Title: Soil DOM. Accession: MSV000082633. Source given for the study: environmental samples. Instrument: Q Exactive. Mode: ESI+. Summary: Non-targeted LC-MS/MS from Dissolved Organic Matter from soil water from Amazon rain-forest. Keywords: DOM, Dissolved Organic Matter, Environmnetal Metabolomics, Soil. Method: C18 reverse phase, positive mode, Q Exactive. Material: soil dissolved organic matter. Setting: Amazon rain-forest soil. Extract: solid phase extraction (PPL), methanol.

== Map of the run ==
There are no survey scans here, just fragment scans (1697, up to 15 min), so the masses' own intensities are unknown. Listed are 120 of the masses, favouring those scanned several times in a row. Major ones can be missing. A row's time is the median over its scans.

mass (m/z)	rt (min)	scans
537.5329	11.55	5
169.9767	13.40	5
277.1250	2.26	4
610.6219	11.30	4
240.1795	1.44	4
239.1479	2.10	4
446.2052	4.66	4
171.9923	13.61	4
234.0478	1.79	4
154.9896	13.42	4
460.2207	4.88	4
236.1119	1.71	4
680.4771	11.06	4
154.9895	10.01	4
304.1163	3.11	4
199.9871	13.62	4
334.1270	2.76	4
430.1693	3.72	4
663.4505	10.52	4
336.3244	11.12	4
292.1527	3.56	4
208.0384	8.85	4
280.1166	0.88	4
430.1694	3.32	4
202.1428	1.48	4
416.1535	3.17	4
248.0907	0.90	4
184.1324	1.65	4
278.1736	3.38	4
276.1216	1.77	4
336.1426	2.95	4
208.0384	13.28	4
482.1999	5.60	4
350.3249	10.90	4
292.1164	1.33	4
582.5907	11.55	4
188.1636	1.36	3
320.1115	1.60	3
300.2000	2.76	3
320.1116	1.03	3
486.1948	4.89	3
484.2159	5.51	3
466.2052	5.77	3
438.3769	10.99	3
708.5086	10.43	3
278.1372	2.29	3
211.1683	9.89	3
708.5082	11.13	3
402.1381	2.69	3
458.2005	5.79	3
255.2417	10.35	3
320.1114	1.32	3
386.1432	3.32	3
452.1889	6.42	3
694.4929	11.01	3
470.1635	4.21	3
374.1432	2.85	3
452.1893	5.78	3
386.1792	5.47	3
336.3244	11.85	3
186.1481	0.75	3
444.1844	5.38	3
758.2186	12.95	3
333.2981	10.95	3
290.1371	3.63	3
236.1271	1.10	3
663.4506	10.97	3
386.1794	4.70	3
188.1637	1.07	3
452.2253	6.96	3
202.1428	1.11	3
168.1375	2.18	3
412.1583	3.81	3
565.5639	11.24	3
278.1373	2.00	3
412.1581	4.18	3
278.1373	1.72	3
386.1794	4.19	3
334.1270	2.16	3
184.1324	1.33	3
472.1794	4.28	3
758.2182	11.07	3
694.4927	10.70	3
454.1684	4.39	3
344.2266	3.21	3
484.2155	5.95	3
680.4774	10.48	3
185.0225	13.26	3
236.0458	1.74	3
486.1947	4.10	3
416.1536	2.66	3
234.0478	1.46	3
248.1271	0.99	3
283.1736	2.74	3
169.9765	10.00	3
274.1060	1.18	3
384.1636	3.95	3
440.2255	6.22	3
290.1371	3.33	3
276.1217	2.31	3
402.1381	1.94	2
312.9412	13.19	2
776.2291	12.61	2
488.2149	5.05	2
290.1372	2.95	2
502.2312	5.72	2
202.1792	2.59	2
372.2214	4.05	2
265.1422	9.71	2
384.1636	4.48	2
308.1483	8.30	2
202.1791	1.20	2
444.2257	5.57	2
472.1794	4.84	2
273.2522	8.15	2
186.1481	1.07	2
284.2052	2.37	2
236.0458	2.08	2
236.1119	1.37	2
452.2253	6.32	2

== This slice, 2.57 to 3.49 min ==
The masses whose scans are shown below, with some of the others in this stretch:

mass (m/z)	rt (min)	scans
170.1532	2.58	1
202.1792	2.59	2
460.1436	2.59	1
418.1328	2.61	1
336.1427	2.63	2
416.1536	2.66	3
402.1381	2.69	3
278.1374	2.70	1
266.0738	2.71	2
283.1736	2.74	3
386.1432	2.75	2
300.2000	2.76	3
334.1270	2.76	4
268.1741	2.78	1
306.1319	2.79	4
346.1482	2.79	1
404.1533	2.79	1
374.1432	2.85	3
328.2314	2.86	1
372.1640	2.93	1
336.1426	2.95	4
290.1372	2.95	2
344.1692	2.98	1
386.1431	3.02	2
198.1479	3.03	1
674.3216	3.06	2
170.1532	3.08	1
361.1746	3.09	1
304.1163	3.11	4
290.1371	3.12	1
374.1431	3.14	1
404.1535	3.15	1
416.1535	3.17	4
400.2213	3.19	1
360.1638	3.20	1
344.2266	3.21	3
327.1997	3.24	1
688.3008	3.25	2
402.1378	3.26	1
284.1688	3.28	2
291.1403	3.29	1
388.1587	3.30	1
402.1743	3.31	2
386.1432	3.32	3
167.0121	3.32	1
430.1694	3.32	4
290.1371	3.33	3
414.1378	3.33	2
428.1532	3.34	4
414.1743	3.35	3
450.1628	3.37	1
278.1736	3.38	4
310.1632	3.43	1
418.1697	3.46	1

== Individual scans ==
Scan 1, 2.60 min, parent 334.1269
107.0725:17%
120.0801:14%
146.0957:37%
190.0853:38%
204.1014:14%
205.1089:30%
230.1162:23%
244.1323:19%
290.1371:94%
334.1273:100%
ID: Ion formula probably C17H20NO6+. (p = 0.82).
Peaks: m/z 334.1273 C17H20NO6+ (precursor) | m/z 290.1371 C16H20NO4+ loss of CO2 | m/z 244.1323 C15H18NO2+ loss of C2H2O4 | m/z 230.1162 C14H16NO2+ | m/z 205.1089 C12H15NO2+• | m/z 204.1014 C12H14NO2+ | m/z 190.0853 C11H12NO2+ | m/z 146.0957 C10H12N+ | m/z 120.0801 C8H10N+ | m/z 107.0725 C7H9N+•

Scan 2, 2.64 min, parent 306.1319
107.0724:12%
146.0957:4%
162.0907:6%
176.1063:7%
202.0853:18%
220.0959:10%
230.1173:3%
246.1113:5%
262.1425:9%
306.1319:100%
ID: Composition C16H20NO5+; not identified further. (p = 0.99).
Peaks: m/z 306.1319 C16H20NO5+ (precursor) | m/z 262.1425 C15H20NO3+ loss of CO2 | m/z 246.1113 C14H16NO3+ loss of C2H4O2 | m/z 230.1173 C14H16NO2+ loss of C2H4O3 | m/z 220.0959 C12H14NO3+ loss of C4H6O2 | m/z 202.0853 C12H12NO2+ | m/z 176.1063 C11H14NO+ | m/z 162.0907 C10H12NO+ | m/z 146.0957 C10H12N+ | m/z 107.0724 C7H9N+•

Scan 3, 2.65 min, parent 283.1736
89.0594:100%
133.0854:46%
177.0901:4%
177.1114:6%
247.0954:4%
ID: [M+H]+, C12H26O7, OCCOCCOCCOCCOCCOCCO, Hexaethylene glycol [level 2].
Peaks: m/z 177.1114 C8H17O4+ | m/z 133.0854 C6H13O3+ | m/z 89.0594 C4H9O2+

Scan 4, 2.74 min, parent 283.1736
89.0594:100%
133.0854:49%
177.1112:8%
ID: [M+H]+ of C12H26O7, probably Hexaethylene glycol, OCCOCCOCCOCCOCCOCCO. (p = 0.81).
Ranked candidates for C12H26O7 [M+H]+: Hexaethylene glycol, OCCOCCOCCOCCOCCOCCO (0.81) | not listed (0.19)
Peaks: m/z 177.1112 C8H17O4+ | m/z 133.0854 C6H13O3+ | m/z 89.0594 C4H9O2+

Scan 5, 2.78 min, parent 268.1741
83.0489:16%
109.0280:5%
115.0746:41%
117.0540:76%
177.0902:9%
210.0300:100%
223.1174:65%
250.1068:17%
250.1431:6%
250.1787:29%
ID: Likely formula C11H22O6 ([M+NH4]+, ion C11H26NO6+). A better scan would help confirm this. (p = 0.90).
Peaks: m/z 223.1174 C9H19O6+ loss of C2H7N | m/z 117.0540 C5H9O3+ | m/z 115.0746 C6H11O2+ | m/z 109.0280 C6H5O2+ | m/z 83.0489 C5H7O+

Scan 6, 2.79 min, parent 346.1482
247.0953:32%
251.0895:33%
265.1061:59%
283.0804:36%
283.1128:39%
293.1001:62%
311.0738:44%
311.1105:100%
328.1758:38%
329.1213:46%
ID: Likely formula C15H20O8 ([M+NH4]+, ion C15H24NO8+). (p = 0.97).
Peaks: m/z 329.1213 C15H21O8+ loss of NH3 | m/z 311.1105 C15H19O7+ loss of H2O + NH3 | m/z 293.1001 C15H17O6+ loss of 2 H2O + NH3 | m/z 283.0804 C13H15O7+ | m/z 265.1061 C14H17O5+ | m/z 251.0895 C13H15O5+ | m/z 247.0953 C14H15O4+

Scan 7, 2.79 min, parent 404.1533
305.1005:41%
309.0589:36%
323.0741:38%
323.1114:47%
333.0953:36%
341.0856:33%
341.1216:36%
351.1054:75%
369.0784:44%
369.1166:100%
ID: Likely formula C17H22O10 ([M+NH4]+, ion C17H26NO10+). (p = 0.93).
Peaks: m/z 369.1166 C17H21O9+ loss of H2O + NH3 | m/z 351.1054 C17H19O8+ loss of 2 H2O + NH3 | m/z 341.1216 C16H21O8+ loss of CH5NO2 | m/z 341.0856 C15H17O9+ | m/z 333.0953 C17H17O7+ | m/z 323.1114 C16H19O7+ | m/z 323.0741 C15H15O8+ | m/z 309.0589 C14H13O8+ | m/z 305.1005 C16H17O6+

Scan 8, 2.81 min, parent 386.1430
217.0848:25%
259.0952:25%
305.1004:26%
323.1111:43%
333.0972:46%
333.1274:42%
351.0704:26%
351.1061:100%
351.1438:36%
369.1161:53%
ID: Likely formula C17H20O9 ([M+NH4]+, ion C17H24NO9+). (p = 0.92).
Peaks: m/z 369.1161 C17H21O9+ loss of NH3 | m/z 351.1061 C17H19O8+ loss of H2O + NH3 | m/z 323.1111 C16H19O7+ loss of CH5NO2 | m/z 305.1004 C16H17O6+ | m/z 259.0952 C15H15O4+ | m/z 217.0848 C13H13O3+

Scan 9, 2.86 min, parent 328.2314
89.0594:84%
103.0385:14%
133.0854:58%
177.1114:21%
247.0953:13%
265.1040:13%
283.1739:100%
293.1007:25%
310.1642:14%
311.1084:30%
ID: Likely formula C14H30O7 ([M+NH4]+, ion C14H34NO7+). (p = 0.95).
Peaks: m/z 283.1739 C12H27O7+ loss of C2H7N | m/z 177.1114 C8H17O4+ | m/z 133.0854 C6H13O3+ | m/z 103.0385 C4H7O3+ | m/z 89.0594 C4H9O2+

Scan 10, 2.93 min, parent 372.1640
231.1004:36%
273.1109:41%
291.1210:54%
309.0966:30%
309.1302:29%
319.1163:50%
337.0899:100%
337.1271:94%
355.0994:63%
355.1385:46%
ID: Likely formula C17H22O8 ([M+NH4]+, ion C17H26NO8+). (p = 0.95).
Peaks: m/z 337.1271 C17H21O7+ loss of H2O + NH3 | m/z 319.1163 C17H19O6+ loss of 2 H2O + NH3 | m/z 309.0966 C15H17O7+ | m/z 291.1210 C16H19O5+ | m/z 273.1109 C16H17O4+ | m/z 231.1004 C14H15O3+

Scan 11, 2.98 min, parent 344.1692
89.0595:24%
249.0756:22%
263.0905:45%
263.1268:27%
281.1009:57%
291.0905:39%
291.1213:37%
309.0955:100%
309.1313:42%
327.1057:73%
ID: Likely formula C16H22O7 ([M+NH4]+, ion C16H26NO7+). (p = 0.96).
Peaks: m/z 309.1313 C16H21O6+ loss of H2O + NH3 | m/z 291.1213 C16H19O5+ loss of 2 H2O + NH3 | m/z 281.1009 C14H17O6+ | m/z 263.1268 C15H19O4+ | m/z 263.0905 C14H15O5+ | m/z 249.0756 C13H13O5+ | m/z 89.0595 C4H9O2+

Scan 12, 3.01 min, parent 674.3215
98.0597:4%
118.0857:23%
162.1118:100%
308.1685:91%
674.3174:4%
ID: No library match. Formula: undetermined. Small ions: 162.1118 C7H16NO3+, 118.0857 C5H12NO2+.

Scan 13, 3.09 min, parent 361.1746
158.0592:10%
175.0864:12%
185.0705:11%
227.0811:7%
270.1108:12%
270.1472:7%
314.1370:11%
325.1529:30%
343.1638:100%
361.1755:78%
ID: Likely formula C19H24N2O5 ([M+H]+, ion C19H25N2O5+). (p = 0.93).
Peaks: m/z 361.1755 C19H25N2O5+ (precursor) | m/z 343.1638 C19H23N2O4+ loss of H2O | m/z 325.1529 C19H21N2O3+ loss of 2 H2O | m/z 314.1370 C18H20NO4+ loss of CH5NO | m/z 270.1472 C17H20NO2+ loss of C2H5NO3 | m/z 270.1108 C16H16NO3+ loss of C3H9NO2 | m/z 227.0811 C13H11N2O2+ | m/z 185.0705 C11H9N2O+ | m/z 175.0864 C10H11N2O+ | m/z 158.0592 C10H8NO+

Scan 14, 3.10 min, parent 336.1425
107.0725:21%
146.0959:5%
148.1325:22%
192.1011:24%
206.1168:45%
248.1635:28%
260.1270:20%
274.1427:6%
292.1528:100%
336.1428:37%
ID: Composition C17H22NO6+; not identified further. (p = 0.98).
Peaks: m/z 336.1428 C17H22NO6+ (precursor) | m/z 292.1528 C16H22NO4+ loss of CO2 | m/z 274.1427 C16H20NO3+ loss of CH2O3 | m/z 260.1270 C15H18NO3+ loss of C2H4O3 | m/z 248.1635 C15H22NO2+ loss of C2O4 | m/z 206.1168 C12H16NO2+ | m/z 192.1011 C11H14NO2+ | m/z 146.0959 C10H12N+ | m/z 107.0725 C7H9N+•

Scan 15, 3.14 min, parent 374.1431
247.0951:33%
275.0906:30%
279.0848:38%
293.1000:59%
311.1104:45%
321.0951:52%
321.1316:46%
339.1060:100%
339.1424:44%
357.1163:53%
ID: Likely formula C16H20O9 ([M+NH4]+, ion C16H24NO9+). (p = 0.91).
Peaks: m/z 357.1163 C16H21O9+ loss of NH3 | m/z 339.1060 C16H19O8+ loss of H2O + NH3 | m/z 321.0951 C16H17O7+ loss of 2 H2O + NH3 | m/z 311.1104 C15H19O7+ loss of CH5NO2 | m/z 293.1000 C15H17O6+ | m/z 279.0848 C14H15O6+ | m/z 275.0906 C15H15O5+ | m/z 247.0951 C14H15O4+

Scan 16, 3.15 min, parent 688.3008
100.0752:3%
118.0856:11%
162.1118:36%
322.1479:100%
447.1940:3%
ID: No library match. Tentative formulas, best first: C28H50NO18+, score 0.21; C39H47NO8P+, score 0.12. Small ions: 162.1118 C7H16NO3+, 118.0856 C5H12NO2+.

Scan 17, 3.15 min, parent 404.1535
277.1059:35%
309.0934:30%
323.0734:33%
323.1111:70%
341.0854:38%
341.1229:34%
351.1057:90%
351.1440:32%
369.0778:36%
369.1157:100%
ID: Likely formula C17H22O10 ([M+NH4]+, ion C17H26NO10+). (p = 0.94).
Peaks: m/z 369.1157 C17H21O9+ loss of H2O + NH3 | m/z 351.1057 C17H19O8+ loss of 2 H2O + NH3 | m/z 341.0854 C15H17O9+ | m/z 323.1111 C16H19O7+ | m/z 277.1059 C15H17O5+

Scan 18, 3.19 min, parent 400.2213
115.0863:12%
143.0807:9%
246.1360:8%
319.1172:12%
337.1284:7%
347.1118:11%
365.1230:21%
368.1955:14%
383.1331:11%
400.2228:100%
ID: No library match. Formula: undetermined. Losses from the precursor: CH4O to 368.1955. Small ions: 143.0807 C6H11N2O2+, 115.0863 C5H11N2O+.

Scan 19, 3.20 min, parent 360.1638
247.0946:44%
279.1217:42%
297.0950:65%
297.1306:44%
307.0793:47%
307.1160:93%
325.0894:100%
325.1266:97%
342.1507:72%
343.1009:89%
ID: Likely formula C16H22O8 ([M+NH4]+, ion C16H26NO8+). (p = 0.95).
Peaks: m/z 325.1266 C16H21O7+ loss of H2O + NH3 | m/z 307.1160 C16H19O6+ loss of 2 H2O + NH3 | m/z 297.0950 C14H17O7+ | m/z 279.1217 C15H19O5+ | m/z 247.0946 C14H15O4+

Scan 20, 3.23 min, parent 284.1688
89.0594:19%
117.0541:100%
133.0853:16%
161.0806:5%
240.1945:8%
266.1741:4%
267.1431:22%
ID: [M+NH4]+ of C11H22O7; best candidate, uncertain: COC(=O)COCCOCCOCCOCCO. (p = 0.69).
Ranked candidates for C11H22O7 [M+NH4]+: COC(=O)COCCOCCOCCOCCO (0.69) | not listed (0.31)
Peaks: m/z 267.1431 C11H23O7+ loss of NH3 | m/z 133.0853 C6H13O3+ | m/z 117.0541 C5H9O3+ | m/z 89.0594 C4H9O2+

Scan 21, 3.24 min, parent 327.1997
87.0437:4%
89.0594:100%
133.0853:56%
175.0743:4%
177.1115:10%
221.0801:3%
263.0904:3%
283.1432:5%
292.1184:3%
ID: Tentatively heptaethylene glycol, OCCOCCOCCOCCOCCOCCOCCO or a related isomer (C14H30O8, [M+H]+). (p = 0.69).
Ranked candidates for C14H30O8 [M+H]+: heptaethylene glycol, OCCOCCOCCOCCOCCOCCOCCO (0.14) | not listed (0.86)
Peaks: m/z 177.1115 C8H17O4+ | m/z 133.0853 C6H13O3+ | m/z 89.0594 C4H9O2+

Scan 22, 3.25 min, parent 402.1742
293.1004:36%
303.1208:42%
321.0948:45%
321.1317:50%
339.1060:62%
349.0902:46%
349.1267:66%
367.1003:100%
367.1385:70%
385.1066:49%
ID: Likely formula C18H24O9 ([M+NH4]+, ion C18H28NO9+). (p = 0.93).
Peaks: m/z 349.1267 C18H21O7+ loss of 2 H2O + NH3 | m/z 339.1060 C16H19O8+ | m/z 321.1317 C17H21O6+ | m/z 321.0948 C16H17O7+ | m/z 303.1208 C17H19O5+ | m/z 293.1004 C15H17O6+

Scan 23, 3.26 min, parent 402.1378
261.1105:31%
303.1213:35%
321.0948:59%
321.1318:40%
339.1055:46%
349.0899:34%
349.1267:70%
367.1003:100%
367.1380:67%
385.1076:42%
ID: Likely formula C17H20O10 ([M+NH4]+, ion C17H24NO10+). (p = 0.93).
Peaks: m/z 367.1003 C17H19O9+ loss of H2O + NH3 | m/z 349.0899 C17H17O8+ loss of 2 H2O + NH3 | m/z 339.1055 C16H19O8+ loss of CH5NO2 | m/z 321.0948 C16H17O7+ | m/z 261.1105 C15H17O4+

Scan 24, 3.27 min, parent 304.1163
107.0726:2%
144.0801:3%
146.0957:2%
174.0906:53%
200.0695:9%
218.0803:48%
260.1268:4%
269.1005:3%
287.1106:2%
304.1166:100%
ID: Ion formula probably C16H18NO5+. (p = 0.55).
Peaks: m/z 304.1166 C16H18NO5+ (precursor) | m/z 260.1268 C15H18NO3+ loss of CO2 | m/z 218.0803 C12H12NO3+ loss of C4H6O2 | m/z 200.0695 C12H10NO2+ | m/z 174.0906 C11H12NO+ | m/z 144.0801 C10H10N+

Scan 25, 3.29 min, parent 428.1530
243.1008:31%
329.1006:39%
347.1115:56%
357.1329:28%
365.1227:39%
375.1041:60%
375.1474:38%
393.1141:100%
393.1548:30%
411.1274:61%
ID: Likely formula C19H22O10 ([M+NH4]+, ion C19H26NO10+). A better scan would help confirm this. (p = 0.92).
Peaks: m/z 411.1274 C19H23O10+ loss of NH3 | m/z 365.1227 C18H21O8+ loss of CH5NO2 | m/z 347.1115 C18H19O7+ | m/z 329.1006 C18H17O6+ | m/z 243.1008 C15H15O3+

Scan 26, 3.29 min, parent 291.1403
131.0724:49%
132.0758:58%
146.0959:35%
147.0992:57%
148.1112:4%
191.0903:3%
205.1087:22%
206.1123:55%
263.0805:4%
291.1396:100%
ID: Ion formula probably C16H20NO4+. The selected precursor is its M+1 isotope peak.

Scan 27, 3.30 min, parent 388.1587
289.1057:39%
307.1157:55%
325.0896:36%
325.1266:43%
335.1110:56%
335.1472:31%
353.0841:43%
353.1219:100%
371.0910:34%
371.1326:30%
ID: Likely formula C17H22O9 ([M+NH4]+, ion C17H26NO9+). (p = 0.94). Class: Prenol lipids.
Peaks: m/z 371.1326 C17H23O9+ loss of NH3 | m/z 353.1219 C17H21O8+ loss of H2O + NH3 | m/z 335.1110 C17H19O7+ loss of 2 H2O + NH3 | m/z 325.1266 C16H21O7+ loss of CH5NO2 | m/z 325.0896 C15H17O8+ | m/z 307.1157 C16H19O6+ | m/z 289.1057 C16H17O5+

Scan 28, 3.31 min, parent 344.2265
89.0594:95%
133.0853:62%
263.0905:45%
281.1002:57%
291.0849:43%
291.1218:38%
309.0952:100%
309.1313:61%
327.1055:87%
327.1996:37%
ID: Comes out with scan 21, and together they fit one molecule, C14H30O8, as [M+H]+ there and [M+NH4]+ here. The ion is then C14H34NO8+.

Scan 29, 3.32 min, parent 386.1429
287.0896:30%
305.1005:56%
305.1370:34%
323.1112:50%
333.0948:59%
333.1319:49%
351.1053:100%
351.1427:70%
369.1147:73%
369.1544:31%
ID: Likely formula C17H20O9 ([M+NH4]+, ion C17H24NO9+). (p = 0.92).
Peaks: m/z 351.1053 C17H19O8+ loss of H2O + NH3 | m/z 333.0948 C17H17O7+ loss of 2 H2O + NH3 | m/z 323.1112 C16H19O7+ loss of CH5NO2 | m/z 305.1005 C16H17O6+ | m/z 287.0896 C16H15O5+

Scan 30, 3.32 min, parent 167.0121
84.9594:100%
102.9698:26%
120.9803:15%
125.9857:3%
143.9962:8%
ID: Likely inorganic or metal-containing ion. (p = 0.80)

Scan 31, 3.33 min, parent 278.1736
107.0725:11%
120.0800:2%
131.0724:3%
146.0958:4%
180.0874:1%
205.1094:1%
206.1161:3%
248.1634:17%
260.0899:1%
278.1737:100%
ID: Composition C16H24NO3+; not identified further. (p = 0.98).
Peaks: m/z 278.1737 C16H24NO3+ (precursor) | m/z 248.1634 C15H22NO2+ loss of CH2O | m/z 206.1161 C12H16NO2+ loss of C4H8O | m/z 146.0958 C10H12N+ | m/z 131.0724 C9H9N+• | m/z 120.0800 C8H10N+ | m/z 107.0725 C7H9N+•

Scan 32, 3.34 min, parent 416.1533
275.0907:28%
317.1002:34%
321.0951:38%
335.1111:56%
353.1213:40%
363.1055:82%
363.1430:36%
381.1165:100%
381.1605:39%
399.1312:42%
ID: Likely formula C18H22O10 ([M+NH4]+, ion C18H26NO10+). (p = 0.93).
Peaks: m/z 381.1165 C18H21O9+ loss of H2O + NH3 | m/z 363.1055 C18H19O8+ loss of 2 H2O + NH3 | m/z 353.1213 C17H21O8+ loss of CH5NO2 | m/z 335.1111 C17H19O7+ | m/z 321.0951 C16H17O7+ | m/z 317.1002 C17H17O6+ | m/z 275.0907 C15H15O5+

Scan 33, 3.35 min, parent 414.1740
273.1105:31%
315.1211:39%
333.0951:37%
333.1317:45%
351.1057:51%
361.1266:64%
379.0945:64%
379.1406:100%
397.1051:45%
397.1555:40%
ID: Likely formula C19H24O9 ([M+NH4]+, ion C19H28NO9+). (p = 0.96).
Peaks: m/z 361.1266 C19H21O7+ loss of 2 H2O + NH3 | m/z 351.1057 C17H19O8+ | m/z 333.1317 C18H21O6+ | m/z 333.0951 C17H17O7+ | m/z 315.1211 C18H19O5+ | m/z 273.1105 C16H17O4+

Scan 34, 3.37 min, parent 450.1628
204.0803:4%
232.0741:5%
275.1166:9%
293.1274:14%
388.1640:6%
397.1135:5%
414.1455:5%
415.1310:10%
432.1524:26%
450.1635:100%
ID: Ion formula probably C24H24N3O6+. A better scan would help confirm this. (p = 0.78).
Peaks: m/z 450.1635 C24H24N3O6+ (precursor) | m/z 432.1524 C24H22N3O5+ loss of H2O | m/z 388.1640 C23H22N3O3+ loss of CH2O3 | m/z 293.1274 C18H17N2O2+ | m/z 275.1166 C18H15N2O+ | m/z 232.0741 C16H10NO+ | m/z 204.0803 C15H10N+

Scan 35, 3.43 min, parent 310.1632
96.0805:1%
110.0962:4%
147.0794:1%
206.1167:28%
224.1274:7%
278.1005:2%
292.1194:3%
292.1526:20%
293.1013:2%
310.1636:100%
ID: Composition C16H24NO5+; not identified further. (p = 0.90).
Peaks: m/z 310.1636 C16H24NO5+ (precursor) | m/z 292.1526 C16H22NO4+ loss of H2O | m/z 224.1274 C12H18NO3+ loss of C4H6O2 | m/z 206.1167 C12H16NO2+ | m/z 110.0962 C7H12N+

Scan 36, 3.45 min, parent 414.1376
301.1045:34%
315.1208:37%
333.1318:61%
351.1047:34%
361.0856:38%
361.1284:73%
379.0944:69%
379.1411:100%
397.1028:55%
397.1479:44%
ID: Likely metal adduct ion. (p = 0.65)

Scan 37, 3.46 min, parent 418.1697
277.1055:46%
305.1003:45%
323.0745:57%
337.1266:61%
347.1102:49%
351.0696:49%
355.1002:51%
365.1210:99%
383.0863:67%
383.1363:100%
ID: Likely formula C18H24O10 ([M+NH4]+, ion C18H28NO10+). (p = 0.92).
Peaks: m/z 365.1210 C18H21O8+ loss of 2 H2O + NH3 | m/z 355.1002 C16H19O9+ | m/z 347.1102 C18H19O7+ | m/z 337.1266 C17H21O7+ | m/z 323.0745 C15H15O8+ | m/z 305.1003 C16H17O6+ | m/z 277.1055 C15H17O5+

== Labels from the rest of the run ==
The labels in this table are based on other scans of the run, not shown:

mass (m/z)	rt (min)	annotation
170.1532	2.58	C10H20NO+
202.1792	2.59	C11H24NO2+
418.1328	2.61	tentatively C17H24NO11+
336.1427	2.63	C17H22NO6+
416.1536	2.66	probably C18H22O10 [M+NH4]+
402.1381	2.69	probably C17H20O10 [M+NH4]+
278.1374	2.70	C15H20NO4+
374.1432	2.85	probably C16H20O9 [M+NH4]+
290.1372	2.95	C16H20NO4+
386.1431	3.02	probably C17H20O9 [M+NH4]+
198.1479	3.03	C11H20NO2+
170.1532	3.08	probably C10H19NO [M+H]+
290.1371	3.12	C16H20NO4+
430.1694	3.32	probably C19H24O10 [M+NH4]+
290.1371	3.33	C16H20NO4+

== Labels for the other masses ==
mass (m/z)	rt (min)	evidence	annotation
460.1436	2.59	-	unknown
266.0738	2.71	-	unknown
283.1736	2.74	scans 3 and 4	putatively Hexaethylene glycol, C12H26O7 [M+H]+, usually a lab contaminant
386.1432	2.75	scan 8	probably C17H20O9 [M+NH4]+
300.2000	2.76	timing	probably [M+NH4]+ of the molecule that gives 283.1736 (putatively Hexaethylene glycol), usually a lab contaminant
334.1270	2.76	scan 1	tentatively C17H20NO6+
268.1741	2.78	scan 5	probably C11H22O6 [M+NH4]+
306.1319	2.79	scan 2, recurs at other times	C16H20NO5+ (perhaps background, or a peak's tail)
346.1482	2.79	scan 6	probably C15H20O8 [M+NH4]+
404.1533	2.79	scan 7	probably C17H22O10 [M+NH4]+
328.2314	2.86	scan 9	probably C14H30O7 [M+NH4]+
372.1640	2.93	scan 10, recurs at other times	probably C17H22O8 [M+NH4]+ (perhaps background, or a peak's tail)
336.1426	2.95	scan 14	C17H22NO6+
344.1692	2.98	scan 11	probably C16H22O7 [M+NH4]+
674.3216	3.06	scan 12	unknown
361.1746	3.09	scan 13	probably C19H24N2O5 [M+H]+
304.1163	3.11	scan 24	tentatively C16H18NO5+
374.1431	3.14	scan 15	probably C16H20O9 [M+NH4]+
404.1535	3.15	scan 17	probably C17H22O10 [M+NH4]+
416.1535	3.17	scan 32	probably C18H22O10 [M+NH4]+
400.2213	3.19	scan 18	unknown
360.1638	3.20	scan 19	probably C16H22O8 [M+NH4]+
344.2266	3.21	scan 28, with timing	probably [M+NH4]+ of the molecule that gives 327.1997 (tentatively heptaethylene glycol or an isomer), usually a lab contaminant
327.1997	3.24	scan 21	tentatively heptaethylene glycol or an isomer, C14H30O8 [M+H]+, usually a lab contaminant
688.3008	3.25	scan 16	unknown
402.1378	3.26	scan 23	probably C17H20O10 [M+NH4]+
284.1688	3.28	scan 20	tentatively COC(=O)COCCOCCOCCOCCO, C11H22O7 [M+NH4]+, usually a lab contaminant
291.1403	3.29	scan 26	perhaps an isotope peak of C16H20NO4+
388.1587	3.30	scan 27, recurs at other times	probably C17H22O9 [M+NH4]+ (perhaps background, or a peak's tail)
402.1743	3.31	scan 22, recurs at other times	probably C18H24O9 [M+NH4]+ (perhaps background, or a peak's tail)
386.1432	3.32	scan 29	probably C17H20O9 [M+NH4]+
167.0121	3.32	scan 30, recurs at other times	probably an inorganic or metal-containing ion (perhaps background, or a peak's tail)
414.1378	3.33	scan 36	probably a metal adduct ion
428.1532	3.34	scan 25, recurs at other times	probably C19H22O10 [M+NH4]+ (perhaps background, or a peak's tail)
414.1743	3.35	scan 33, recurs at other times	probably C19H24O9 [M+NH4]+ (perhaps background, or a peak's tail)
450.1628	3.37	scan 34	tentatively C24H24N3O6+
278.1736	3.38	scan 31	C16H24NO3+
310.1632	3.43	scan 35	C16H24NO5+
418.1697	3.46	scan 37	probably C18H24O10 [M+NH4]+

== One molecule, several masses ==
- At 2.74 min, 2 masses probably come from one molecule, putatively Hexaethylene glycol (C12H26O7), usually a lab contaminant: 283.1736 [M+H]+ and 300.2000 [M+NH4]+.
- At 3.24 min, 2 masses probably come from one molecule, tentatively heptaethylene glycol or an isomer (C14H30O8), usually a lab contaminant: 327.1997 [M+H]+ and 344.2266 [M+NH4]+.